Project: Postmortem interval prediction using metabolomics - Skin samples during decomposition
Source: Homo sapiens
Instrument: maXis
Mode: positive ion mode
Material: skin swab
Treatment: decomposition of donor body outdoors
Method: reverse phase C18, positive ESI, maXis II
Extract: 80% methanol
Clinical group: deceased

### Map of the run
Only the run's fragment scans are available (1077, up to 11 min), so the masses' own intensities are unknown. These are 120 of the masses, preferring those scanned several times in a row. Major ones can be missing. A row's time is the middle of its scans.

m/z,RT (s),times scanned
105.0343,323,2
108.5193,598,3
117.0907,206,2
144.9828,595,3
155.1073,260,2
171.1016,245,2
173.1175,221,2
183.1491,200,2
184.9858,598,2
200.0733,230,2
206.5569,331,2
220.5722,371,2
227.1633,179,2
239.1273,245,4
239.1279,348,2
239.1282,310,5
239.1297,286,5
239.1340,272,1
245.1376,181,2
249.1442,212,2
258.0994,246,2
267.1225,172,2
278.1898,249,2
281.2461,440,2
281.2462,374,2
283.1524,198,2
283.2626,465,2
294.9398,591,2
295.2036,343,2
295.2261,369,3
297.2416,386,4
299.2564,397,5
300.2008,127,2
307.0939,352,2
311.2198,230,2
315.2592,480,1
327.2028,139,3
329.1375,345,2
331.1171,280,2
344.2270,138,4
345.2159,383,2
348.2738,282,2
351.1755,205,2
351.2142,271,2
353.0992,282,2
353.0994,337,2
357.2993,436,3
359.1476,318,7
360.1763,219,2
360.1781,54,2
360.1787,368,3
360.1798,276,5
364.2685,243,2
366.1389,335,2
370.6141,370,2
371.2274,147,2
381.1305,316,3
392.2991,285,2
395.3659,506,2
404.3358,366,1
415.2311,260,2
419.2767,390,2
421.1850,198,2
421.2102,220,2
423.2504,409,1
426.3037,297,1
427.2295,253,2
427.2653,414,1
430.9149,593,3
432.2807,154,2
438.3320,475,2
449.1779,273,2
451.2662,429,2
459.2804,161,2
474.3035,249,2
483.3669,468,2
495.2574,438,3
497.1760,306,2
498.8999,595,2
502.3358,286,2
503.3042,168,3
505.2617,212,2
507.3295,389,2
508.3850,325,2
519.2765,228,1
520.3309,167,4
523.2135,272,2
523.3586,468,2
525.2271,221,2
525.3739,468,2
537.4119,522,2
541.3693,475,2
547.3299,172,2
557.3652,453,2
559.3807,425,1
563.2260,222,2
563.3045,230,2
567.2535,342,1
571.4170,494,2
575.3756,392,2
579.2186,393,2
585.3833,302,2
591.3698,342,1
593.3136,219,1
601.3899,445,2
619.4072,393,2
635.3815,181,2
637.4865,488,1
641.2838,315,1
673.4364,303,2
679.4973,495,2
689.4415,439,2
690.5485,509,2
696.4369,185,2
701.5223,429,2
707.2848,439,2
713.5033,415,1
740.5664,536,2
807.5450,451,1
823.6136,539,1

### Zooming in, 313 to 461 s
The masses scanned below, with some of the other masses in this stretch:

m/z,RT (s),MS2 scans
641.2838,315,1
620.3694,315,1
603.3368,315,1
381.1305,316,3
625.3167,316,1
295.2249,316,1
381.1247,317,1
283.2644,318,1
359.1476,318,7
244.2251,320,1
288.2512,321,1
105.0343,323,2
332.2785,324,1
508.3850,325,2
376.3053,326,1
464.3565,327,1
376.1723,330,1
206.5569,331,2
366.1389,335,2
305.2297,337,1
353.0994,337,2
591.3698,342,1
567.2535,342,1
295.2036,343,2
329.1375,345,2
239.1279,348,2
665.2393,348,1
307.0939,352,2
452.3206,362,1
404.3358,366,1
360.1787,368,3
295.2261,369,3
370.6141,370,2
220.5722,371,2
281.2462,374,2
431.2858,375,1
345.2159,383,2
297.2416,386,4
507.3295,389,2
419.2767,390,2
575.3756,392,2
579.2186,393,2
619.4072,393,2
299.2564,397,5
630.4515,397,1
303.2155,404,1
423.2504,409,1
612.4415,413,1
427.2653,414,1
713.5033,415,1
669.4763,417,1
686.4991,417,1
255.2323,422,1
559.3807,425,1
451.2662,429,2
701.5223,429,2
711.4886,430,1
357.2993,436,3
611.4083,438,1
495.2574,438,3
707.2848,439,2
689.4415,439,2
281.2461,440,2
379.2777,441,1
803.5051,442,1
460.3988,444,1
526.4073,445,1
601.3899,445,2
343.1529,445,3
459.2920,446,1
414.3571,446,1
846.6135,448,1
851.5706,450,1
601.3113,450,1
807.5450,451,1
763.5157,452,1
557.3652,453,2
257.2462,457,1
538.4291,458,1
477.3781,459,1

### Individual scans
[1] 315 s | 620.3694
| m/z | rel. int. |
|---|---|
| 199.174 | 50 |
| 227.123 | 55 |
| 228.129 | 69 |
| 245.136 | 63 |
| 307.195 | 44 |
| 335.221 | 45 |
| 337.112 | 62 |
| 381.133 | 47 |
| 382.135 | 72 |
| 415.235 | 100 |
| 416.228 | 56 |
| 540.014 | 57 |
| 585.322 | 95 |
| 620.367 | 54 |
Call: Best ion formula, uncertain: C30H54NO12+. This scan alone may not settle the call.

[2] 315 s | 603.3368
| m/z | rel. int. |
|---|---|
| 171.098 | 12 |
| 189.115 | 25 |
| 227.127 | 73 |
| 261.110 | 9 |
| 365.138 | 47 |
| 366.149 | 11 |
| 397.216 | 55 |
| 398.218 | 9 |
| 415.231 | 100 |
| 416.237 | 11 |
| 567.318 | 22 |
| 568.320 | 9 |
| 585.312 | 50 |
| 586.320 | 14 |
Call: Ion formula C30H51O12+; adduct and structure open. This scan alone may not settle the call.

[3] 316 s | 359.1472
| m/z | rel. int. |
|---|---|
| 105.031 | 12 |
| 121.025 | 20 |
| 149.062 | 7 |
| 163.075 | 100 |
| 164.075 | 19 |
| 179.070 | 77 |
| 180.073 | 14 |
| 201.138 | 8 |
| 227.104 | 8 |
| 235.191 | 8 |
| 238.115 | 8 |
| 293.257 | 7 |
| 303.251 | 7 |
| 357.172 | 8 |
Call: Likely formula C20H22O6 ([M+H]+, ion C20H23O6+). (p = 0.71).
Fragment ions:
  163.075 = C10H11O2+
  179.070 = C10H11O3+

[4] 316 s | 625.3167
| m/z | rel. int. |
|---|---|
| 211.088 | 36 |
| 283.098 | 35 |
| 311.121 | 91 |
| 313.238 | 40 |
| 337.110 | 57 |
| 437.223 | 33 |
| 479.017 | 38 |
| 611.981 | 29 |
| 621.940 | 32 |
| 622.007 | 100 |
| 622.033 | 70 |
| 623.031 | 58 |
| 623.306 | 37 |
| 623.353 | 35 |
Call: Ion formula C30H50NaO12+; adduct and structure open. Another ion of the same compound would help confirm this. Much of the strong signal is not assigned to this ion.

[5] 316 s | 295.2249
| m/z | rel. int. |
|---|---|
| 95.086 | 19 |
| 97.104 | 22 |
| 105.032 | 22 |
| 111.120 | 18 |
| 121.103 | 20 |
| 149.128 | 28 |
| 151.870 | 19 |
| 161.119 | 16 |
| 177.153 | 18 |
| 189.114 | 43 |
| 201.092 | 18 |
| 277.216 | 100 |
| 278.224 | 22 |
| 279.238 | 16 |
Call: Best ion formula, uncertain: C18H31O3+. Much of the strong signal is not assigned to this ion.

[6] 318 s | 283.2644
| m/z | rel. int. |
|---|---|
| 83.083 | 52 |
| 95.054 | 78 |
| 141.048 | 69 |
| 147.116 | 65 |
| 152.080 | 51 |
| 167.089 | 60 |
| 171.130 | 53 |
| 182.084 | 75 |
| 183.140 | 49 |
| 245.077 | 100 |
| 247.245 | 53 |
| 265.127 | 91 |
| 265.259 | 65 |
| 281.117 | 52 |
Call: Best ion formula, uncertain: C18H35O2+. This scan alone may not settle the call. Much of the strong signal is not assigned to this ion.

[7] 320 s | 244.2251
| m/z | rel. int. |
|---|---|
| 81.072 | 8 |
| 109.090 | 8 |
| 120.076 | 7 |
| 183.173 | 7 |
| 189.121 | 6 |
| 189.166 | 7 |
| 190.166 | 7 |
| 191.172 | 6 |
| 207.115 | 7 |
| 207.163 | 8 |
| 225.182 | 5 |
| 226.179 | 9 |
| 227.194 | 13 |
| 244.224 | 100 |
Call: Unassigned.

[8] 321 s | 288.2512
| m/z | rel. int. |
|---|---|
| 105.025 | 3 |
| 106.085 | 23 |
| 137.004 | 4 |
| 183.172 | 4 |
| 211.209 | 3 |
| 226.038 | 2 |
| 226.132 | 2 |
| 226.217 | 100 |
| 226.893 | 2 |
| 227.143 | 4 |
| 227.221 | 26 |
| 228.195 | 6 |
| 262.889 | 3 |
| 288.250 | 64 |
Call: Likely formula C16H33NO3 ([M+H]+, ion C16H34NO3+). This scan alone may not settle the call. (p = 0.73).
Possible structures for C16H33NO3 [M+H]+ (probability):
  Lauryl diethanolamide, CCCCCCCCCCCC(=O)N(CCO)CCO 0.24
  other 0.76
Fragment ions:
  106.085 = C4H12NO2+
  226.217 = C14H28NO+ (C2H6O2 lost)
  228.195 = C13H26NO2+ (C3H8O lost)
  288.250 = C16H34NO3+ precursor

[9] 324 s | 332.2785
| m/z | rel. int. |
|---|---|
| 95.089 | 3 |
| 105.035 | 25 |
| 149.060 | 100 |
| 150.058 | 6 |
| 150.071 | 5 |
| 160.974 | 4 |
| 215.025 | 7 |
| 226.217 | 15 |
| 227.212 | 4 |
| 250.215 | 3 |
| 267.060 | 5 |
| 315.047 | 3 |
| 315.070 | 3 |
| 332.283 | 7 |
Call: Best ion formula, uncertain: C18H38NO4+. This scan alone may not settle the call.

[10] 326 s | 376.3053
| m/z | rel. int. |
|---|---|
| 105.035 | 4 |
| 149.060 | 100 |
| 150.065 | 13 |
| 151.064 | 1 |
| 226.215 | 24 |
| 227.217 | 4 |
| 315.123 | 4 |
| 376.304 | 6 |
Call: [M+H]+ of C20H41NO5; a weak lead is CCCCCCCCCCCC(=O)NCCOCCOCCOCCO or something close to it. (p = 0.59). Class: Carboxylic acids and derivatives. This scan alone may not settle the call.
Fragment ions:
  105.035 = C7H5O+
  149.060 = C9H9O2+
  226.215 = C14H28NO+
  376.304 = C20H42NO5+ precursor

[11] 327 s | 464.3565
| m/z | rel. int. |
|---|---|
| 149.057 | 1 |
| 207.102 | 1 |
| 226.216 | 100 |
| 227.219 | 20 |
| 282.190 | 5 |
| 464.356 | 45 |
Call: Likely CCCCCCCCCCCC(=O)NCCOCCOCCOCCOCCOCCO or a close isomer (C24H49NO7, [M+H]+). (p = 0.79). Class: Carboxylic acids and derivatives.
Fragment ions:
  226.216 = C14H28NO+
  282.190 = C12H28NO6+
  464.356 = C24H50NO7+ precursor

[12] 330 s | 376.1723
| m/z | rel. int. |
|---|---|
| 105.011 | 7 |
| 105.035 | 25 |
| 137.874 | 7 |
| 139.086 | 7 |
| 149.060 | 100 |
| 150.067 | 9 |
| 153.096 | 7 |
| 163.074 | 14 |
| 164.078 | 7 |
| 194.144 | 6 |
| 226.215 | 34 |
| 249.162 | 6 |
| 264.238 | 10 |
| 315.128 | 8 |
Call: Likely Triethylene glycol dibenzoate, O=C(OCCOCCOCCOC(=O)c1ccccc1)c1ccccc1 (C20H22O6, [M+NH4]+). (p = 0.90). Class: Benzene and substituted derivatives. This scan alone may not settle the call.
Possible structures for C20H22O6 [M+NH4]+ (probability):
  Triethylene glycol dibenzoate, O=C(OCCOCCOCCOC(=O)c1ccccc1)c1ccccc1 0.90
  other 0.10
Fragment ions:
  149.060 = C9H9O2+ (piece *CCOC(=O)c1ccccc1)
  163.074 = C10H11O2+
  249.162 = C19H21+

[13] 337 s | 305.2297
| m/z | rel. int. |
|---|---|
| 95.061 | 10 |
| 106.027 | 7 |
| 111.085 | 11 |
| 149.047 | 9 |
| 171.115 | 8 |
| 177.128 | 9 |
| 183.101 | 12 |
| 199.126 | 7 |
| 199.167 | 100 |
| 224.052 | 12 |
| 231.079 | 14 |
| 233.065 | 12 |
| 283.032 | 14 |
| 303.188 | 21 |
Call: Likely formula C16H32O5 ([M+H]+, ion C16H33O5+). This scan alone may not settle the call. (p = 0.81).
Possible structures for C16H32O5 [M+H]+ (probability):
  2-[2-(2-hydroxyethoxy)ethoxy]ethyl decanoate, CCCCCCCCCC(=O)OCCOCCOCCO 0.41
  other 0.59
Fragment ions:
  199.167 = C12H23O2+

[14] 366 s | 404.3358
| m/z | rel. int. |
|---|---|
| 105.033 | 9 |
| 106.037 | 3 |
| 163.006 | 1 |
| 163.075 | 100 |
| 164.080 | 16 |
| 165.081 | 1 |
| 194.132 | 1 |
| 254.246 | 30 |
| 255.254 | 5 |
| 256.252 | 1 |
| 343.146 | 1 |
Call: Likely formula C22H45NO5 ([M+H]+, ion C22H46NO5+). (p = 0.96). Class: Carboxylic acids and derivatives.
Possible structures for C22H45NO5 [M+H]+ (probability):
  CCCCCCCCCCCCCC(=O)NCCOCCOCCOCCO (in silico) 0.16
  other 0.84
Fragment ions:
  105.033 = C7H5O+
  163.075 = C10H11O2+
  254.246 = C16H32NO+

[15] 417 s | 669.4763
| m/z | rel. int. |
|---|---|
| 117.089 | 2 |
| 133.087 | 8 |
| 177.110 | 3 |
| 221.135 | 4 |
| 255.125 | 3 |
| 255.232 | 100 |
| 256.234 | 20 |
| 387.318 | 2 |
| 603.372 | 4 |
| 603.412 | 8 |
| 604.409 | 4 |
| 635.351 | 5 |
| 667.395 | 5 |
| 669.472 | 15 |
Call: Likely formula C34H68O12 ([M+H]+, ion C34H69O12+). (p = 0.94). Class: Fatty Acyls.
Possible structures for C34H68O12 [M+H]+ (probability):
  CCCCCCCCCCCCCC(=O)OCCOCCOCCOCCOCCOCCOCCOCCOCCOCCO 0.46
  other 0.54
Fragment ions:
  133.087 = C6H13O3+
  255.232 = C16H31O2+
  603.412 = C32H59O10+
  669.472 = C34H69O12+ precursor

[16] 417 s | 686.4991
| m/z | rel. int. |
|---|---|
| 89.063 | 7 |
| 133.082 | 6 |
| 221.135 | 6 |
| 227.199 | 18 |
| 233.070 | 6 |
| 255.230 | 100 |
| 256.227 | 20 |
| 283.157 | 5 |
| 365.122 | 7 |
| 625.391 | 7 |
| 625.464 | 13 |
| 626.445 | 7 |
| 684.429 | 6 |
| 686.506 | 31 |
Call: Elutes with scan 15, and the two masses fit one molecule, C34H68O12, as [M+H]+ there and [M+NH4]+ here. That would make the ion C34H72NO12+.
Fragment ions:
  221.135 = C17H17+
  227.199 = C14H27O2+
  255.230 = C16H31O2+
  256.227 = C15H30NO2+
  626.445 = C31H64NO11+ (C3H8O lost)
  686.506 = C34H72NO12+ precursor

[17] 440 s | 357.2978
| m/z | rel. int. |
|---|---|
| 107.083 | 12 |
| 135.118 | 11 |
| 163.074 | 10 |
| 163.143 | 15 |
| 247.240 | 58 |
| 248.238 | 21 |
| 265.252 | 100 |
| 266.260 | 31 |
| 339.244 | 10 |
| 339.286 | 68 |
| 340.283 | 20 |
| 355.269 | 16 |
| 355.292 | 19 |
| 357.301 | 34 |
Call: Ion formula C21H41O4+; adduct and structure open. (p = 0.98).
Fragment ions:
  135.118 = C10H15+
  247.240 = C18H31+
  265.252 = C18H33O+ (C3H8O3 lost)
  339.286 = C21H39O3+ (H2O lost)
  357.301 = C21H41O4+ precursor

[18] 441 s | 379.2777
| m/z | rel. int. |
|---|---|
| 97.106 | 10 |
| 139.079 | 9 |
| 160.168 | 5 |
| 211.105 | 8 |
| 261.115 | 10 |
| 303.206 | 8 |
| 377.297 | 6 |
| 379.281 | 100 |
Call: Best ion formula, uncertain: C21H40NaO4+. Another ion of the same compound would help confirm this.

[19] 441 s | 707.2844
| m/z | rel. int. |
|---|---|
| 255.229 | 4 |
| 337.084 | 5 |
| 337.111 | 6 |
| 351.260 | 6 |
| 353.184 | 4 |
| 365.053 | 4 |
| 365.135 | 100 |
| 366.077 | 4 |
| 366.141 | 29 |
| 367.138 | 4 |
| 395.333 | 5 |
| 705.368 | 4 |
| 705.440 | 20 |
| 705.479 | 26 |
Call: [2M+Na]+ of C20H22O5; a weak lead is Di(propylene glycol) dibenzoate, CC(COCC(C)OC(=O)c1ccccc1)OC(=O)c1ccccc1 or something close to it. Another ion of the same compound would help confirm this. (p = 0.53).
Fragment ions:
  365.053 = C16H13O10+

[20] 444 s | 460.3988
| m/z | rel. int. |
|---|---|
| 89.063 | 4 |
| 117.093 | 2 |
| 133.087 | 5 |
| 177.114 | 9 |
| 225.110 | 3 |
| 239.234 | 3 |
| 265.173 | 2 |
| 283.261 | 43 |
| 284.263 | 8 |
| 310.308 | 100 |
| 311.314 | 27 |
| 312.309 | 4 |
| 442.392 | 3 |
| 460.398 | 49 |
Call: [M+H]+ of C26H53NO5; a weak lead is CCCCCCCCCCCCCCCCCC(=O)NCCOCCOCCOCCO or something close to it. (p = 0.56). Class: Carboxylic acids and derivatives.
Fragment ions:
  283.261 = C18H35O2+
  310.308 = C20H40NO+
  460.398 = C26H54NO5+ precursor

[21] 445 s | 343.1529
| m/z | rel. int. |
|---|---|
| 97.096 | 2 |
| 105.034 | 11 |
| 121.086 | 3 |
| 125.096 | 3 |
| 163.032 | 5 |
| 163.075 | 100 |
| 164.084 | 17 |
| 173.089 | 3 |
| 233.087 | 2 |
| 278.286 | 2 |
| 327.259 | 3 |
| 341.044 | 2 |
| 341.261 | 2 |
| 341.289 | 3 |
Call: [M+H]+ of C20H22O5; best candidate, uncertain: Di(propylene glycol) dibenzoate, CC(COCC(C)OC(=O)c1ccccc1)OC(=O)c1ccccc1. (p = 0.60). Class: Benzene and substituted derivatives.
Possible structures for C20H22O5 [M+H]+ (probability):
  Di(propylene glycol) dibenzoate, CC(COCC(C)OC(=O)c1ccccc1)OC(=O)c1ccccc1 0.60
  2-(2-benzoyloxypropoxy)propyl benzoate, CC(COC(=O)c1ccccc1)OCC(C)OC(=O)c1ccccc1 0.11
  3-(3-benzoyloxypropoxy)propyl benzoate, O=C(OCCCOCCCOC(=O)c1ccccc1)c1ccccc1 0.10
  2-(1-benzoyloxypropan-2-yloxy)propyl benzoate, CC(COC(=O)c1ccccc1)OC(C)COC(=O)c1ccccc1 0.09
  other 0.10
Fragment ions:
  105.034 = C7H5O+
  163.075 = C10H11O2+

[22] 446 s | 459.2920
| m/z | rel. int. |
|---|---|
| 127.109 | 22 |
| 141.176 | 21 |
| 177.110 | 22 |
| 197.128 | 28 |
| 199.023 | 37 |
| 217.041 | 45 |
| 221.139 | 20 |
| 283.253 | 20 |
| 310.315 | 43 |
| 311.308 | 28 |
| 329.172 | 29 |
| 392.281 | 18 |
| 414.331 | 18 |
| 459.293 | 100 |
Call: Best ion formula, uncertain: C24H43O8+. This scan alone may not settle the call. Much of the strong signal is not assigned to this ion.

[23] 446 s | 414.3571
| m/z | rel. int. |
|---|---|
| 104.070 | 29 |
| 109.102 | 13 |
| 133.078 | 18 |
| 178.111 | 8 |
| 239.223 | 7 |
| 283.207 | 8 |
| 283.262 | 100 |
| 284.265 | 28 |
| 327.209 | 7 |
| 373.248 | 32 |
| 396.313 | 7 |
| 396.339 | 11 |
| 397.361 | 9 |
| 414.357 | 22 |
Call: Best ion formula, uncertain: C24H48NO4+. (p = 0.82).
Fragment ions:
  104.070 = C4H10NO2+
  109.102 = C8H13+
  283.262 = C18H35O2+
  414.357 = C24H48NO4+ precursor

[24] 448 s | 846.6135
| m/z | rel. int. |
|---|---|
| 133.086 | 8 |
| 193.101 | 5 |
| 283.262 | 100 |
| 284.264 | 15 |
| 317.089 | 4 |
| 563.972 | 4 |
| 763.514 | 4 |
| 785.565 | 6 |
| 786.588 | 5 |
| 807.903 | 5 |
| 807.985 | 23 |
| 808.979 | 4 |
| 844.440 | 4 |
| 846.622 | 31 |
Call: [M+NH4]+ of C42H84O15; a weak lead is CCCCCCCCCCCCCCCC(=O)OCCOCCOCCOCCOCCOCCOCCOCCOCCOCCOCCOCCOCCO or something close to it. This scan alone may not settle the call. (p = 0.69).
Fragment ions:
  133.086 = C6H13O3+
  193.101 = C15H13+
  283.262 = C18H35O2+
  785.565 = C40H81O14+ (C2H7NO lost)
  786.588 = C40H84NO13+ (C2H4O2 lost)
  846.622 = C42H88NO15+ precursor

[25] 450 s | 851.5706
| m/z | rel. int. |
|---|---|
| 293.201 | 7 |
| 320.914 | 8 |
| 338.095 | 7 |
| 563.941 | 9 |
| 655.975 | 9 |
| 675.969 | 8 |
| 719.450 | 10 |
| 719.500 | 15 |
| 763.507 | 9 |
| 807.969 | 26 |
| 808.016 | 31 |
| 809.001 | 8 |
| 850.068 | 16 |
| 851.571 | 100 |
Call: Appears at about the same time as scan 24, and the two masses fit one molecule, C42H84O15, as [M+NH4]+ there and [M+Na]+ here. So this ion is probably C42H84NaO15+.

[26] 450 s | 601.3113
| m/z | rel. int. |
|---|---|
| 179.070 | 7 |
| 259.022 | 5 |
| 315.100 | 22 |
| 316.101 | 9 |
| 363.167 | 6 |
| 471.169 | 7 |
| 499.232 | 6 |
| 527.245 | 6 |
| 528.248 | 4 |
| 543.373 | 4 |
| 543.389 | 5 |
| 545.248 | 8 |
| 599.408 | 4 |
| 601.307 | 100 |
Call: Best ion formula, uncertain: C28H51NaO10P+. This scan alone may not settle the call.

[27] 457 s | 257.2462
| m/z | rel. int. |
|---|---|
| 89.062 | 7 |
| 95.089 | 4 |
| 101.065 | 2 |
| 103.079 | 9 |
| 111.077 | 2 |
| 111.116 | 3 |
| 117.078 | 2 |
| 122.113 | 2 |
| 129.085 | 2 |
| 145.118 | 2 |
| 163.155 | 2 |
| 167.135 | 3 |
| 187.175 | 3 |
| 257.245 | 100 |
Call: Ion formula C16H33O2+; adduct and structure open.

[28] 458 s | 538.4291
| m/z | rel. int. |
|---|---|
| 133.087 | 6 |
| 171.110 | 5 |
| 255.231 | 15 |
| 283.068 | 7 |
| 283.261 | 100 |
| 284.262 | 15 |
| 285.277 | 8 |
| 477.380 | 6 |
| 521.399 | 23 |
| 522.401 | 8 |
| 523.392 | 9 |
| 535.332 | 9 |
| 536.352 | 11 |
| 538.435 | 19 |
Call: [M+NH4]+ of C28H56O8; a weak lead is CCCCCCCCCCCCCCCC(=O)OCCOCCOCCOCCOCCOCCO or something close to it. (p = 0.64). Class: Fatty Acyls. This scan alone may not settle the call.
Fragment ions:
  255.231 = C16H31O2+
  283.261 = C18H35O2+
  285.277 = C18H37O2+
  477.380 = C26H53O7+ (C2H7NO lost)
  521.399 = C28H57O8+ (NH3 lost)
  538.435 = C28H60NO8+ precursor

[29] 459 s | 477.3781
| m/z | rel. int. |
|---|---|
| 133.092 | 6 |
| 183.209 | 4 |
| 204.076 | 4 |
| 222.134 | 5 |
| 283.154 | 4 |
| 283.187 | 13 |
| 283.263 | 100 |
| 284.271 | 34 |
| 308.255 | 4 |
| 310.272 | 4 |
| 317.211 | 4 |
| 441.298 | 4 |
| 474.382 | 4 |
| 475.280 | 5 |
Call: Best ion formula, uncertain: C26H53O7+. Another ion of the same compound would help confirm this. (p = 0.88).
Fragment ions:
  283.263 = C18H35O2+

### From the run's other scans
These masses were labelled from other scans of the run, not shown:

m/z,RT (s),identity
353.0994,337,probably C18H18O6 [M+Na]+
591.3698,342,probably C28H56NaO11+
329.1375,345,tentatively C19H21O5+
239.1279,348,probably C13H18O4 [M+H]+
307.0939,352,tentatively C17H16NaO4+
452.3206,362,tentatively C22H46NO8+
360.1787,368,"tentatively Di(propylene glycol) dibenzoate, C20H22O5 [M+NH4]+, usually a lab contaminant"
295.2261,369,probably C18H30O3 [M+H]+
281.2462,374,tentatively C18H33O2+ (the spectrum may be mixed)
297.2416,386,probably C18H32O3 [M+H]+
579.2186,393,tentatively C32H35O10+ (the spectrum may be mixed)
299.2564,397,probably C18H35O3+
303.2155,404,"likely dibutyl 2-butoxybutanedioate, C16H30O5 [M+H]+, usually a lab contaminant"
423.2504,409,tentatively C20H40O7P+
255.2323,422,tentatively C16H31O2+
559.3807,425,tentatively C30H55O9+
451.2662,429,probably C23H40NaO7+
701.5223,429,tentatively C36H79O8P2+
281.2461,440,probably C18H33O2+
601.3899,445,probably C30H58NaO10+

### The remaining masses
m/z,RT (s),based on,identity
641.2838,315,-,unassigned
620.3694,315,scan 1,tentatively C30H54NO12+
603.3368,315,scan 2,probably C30H51O12+
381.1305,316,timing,probably [M+Na]+ of the molecule that gives 359.1476 (C20H22O6)
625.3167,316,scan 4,probably C30H50NaO12+ (the spectrum may be mixed)
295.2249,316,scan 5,tentatively C18H31O3+ (the spectrum may be mixed)
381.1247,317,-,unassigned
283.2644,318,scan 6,tentatively C18H35O2+ (the spectrum may be mixed)
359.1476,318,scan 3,probably C20H22O6 [M+H]+
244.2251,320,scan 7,unassigned
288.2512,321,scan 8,probably C16H33NO3 [M+H]+
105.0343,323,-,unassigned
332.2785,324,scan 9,tentatively C18H38NO4+
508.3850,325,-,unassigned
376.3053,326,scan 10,"tentatively CCCCCCCCCCCC(=O)NCCOCCOCCOCCO or an isomer, C20H41NO5 [M+H]+, usually a lab contaminant"
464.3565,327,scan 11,"likely CCCCCCCCCCCC(=O)NCCOCCOCCOCCOCCOCCO or an isomer, C24H49NO7 [M+H]+, usually a lab contaminant"
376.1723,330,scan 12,"likely Triethylene glycol dibenzoate, C20H22O6 [M+NH4]+, usually a lab contaminant"
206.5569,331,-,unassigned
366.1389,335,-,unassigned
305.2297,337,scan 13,probably C16H32O5 [M+H]+
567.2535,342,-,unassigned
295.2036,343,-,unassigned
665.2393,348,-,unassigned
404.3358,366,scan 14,probably C22H45NO5 [M+H]+
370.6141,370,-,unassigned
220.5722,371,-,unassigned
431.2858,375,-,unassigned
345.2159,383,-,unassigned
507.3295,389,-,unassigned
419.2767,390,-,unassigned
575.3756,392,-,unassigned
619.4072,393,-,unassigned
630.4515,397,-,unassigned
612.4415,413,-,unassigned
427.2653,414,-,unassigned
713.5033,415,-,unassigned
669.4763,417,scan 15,probably C34H68O12 [M+H]+
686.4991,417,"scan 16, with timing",probably [M+NH4]+ of the molecule that gives 669.4763 (C34H68O12)
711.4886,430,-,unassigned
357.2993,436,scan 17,C21H41O4+
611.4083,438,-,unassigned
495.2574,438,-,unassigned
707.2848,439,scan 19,"tentatively Di(propylene glycol) dibenzoate or an isomer, C20H22O5 [2M+Na]+, usually a lab contaminant"
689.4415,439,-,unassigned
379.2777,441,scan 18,tentatively C21H40NaO4+
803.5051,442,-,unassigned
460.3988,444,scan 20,"tentatively CCCCCCCCCCCCCCCCCC(=O)NCCOCCOCCOCCO or an isomer, C26H53NO5 [M+H]+, usually a lab contaminant"
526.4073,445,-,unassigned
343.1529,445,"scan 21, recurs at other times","tentatively Di(propylene glycol) dibenzoate, C20H22O5 [M+H]+, usually a lab contaminant (perhaps background, or a peak's tail)"
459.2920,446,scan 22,tentatively C24H43O8+ (the spectrum may be mixed)
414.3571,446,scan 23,tentatively C24H48NO4+
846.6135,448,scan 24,"tentatively CCCCCCCCCCCCCCCC(=O)OCCOCCOCCOCCOCCOCCOCCOCCOCCOCCOCCOCCOCCO or an isomer, C42H84O15 [M+NH4]+, usually a lab contaminant"
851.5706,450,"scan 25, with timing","probably [M+Na]+ of the molecule that gives 846.6135 (C42H84O15), usually a lab contaminant"
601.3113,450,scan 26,tentatively C28H51NaO10P+
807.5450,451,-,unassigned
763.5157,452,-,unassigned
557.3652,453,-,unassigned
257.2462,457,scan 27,probably C16H33O2+
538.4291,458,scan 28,"tentatively CCCCCCCCCCCCCCCC(=O)OCCOCCOCCOCCOCCOCCO or an isomer, C28H56O8 [M+NH4]+, usually a lab contaminant"
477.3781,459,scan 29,tentatively C26H53O7+

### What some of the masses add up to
- At 318 s, 2 masses probably come from one molecule, C20H22O6: 359.1476 [M+H]+ and 381.1305 [M+Na]+.
- At 417 s, 2 masses probably come from one molecule, C34H68O12: 669.4763 [M+H]+ and 686.4991 [M+NH4]+.
- At 448 s, 2 masses probably come from one molecule, tentatively CCCCCCCCCCCCCCCC(=O)OCCOCCOCCOCCOCCOCCOCCOCCOCCOCCOCCOCCOCCO or an isomer (C42H84O15), usually a lab contaminant: 846.6135 [M+NH4]+ and 851.5706 [M+Na]+.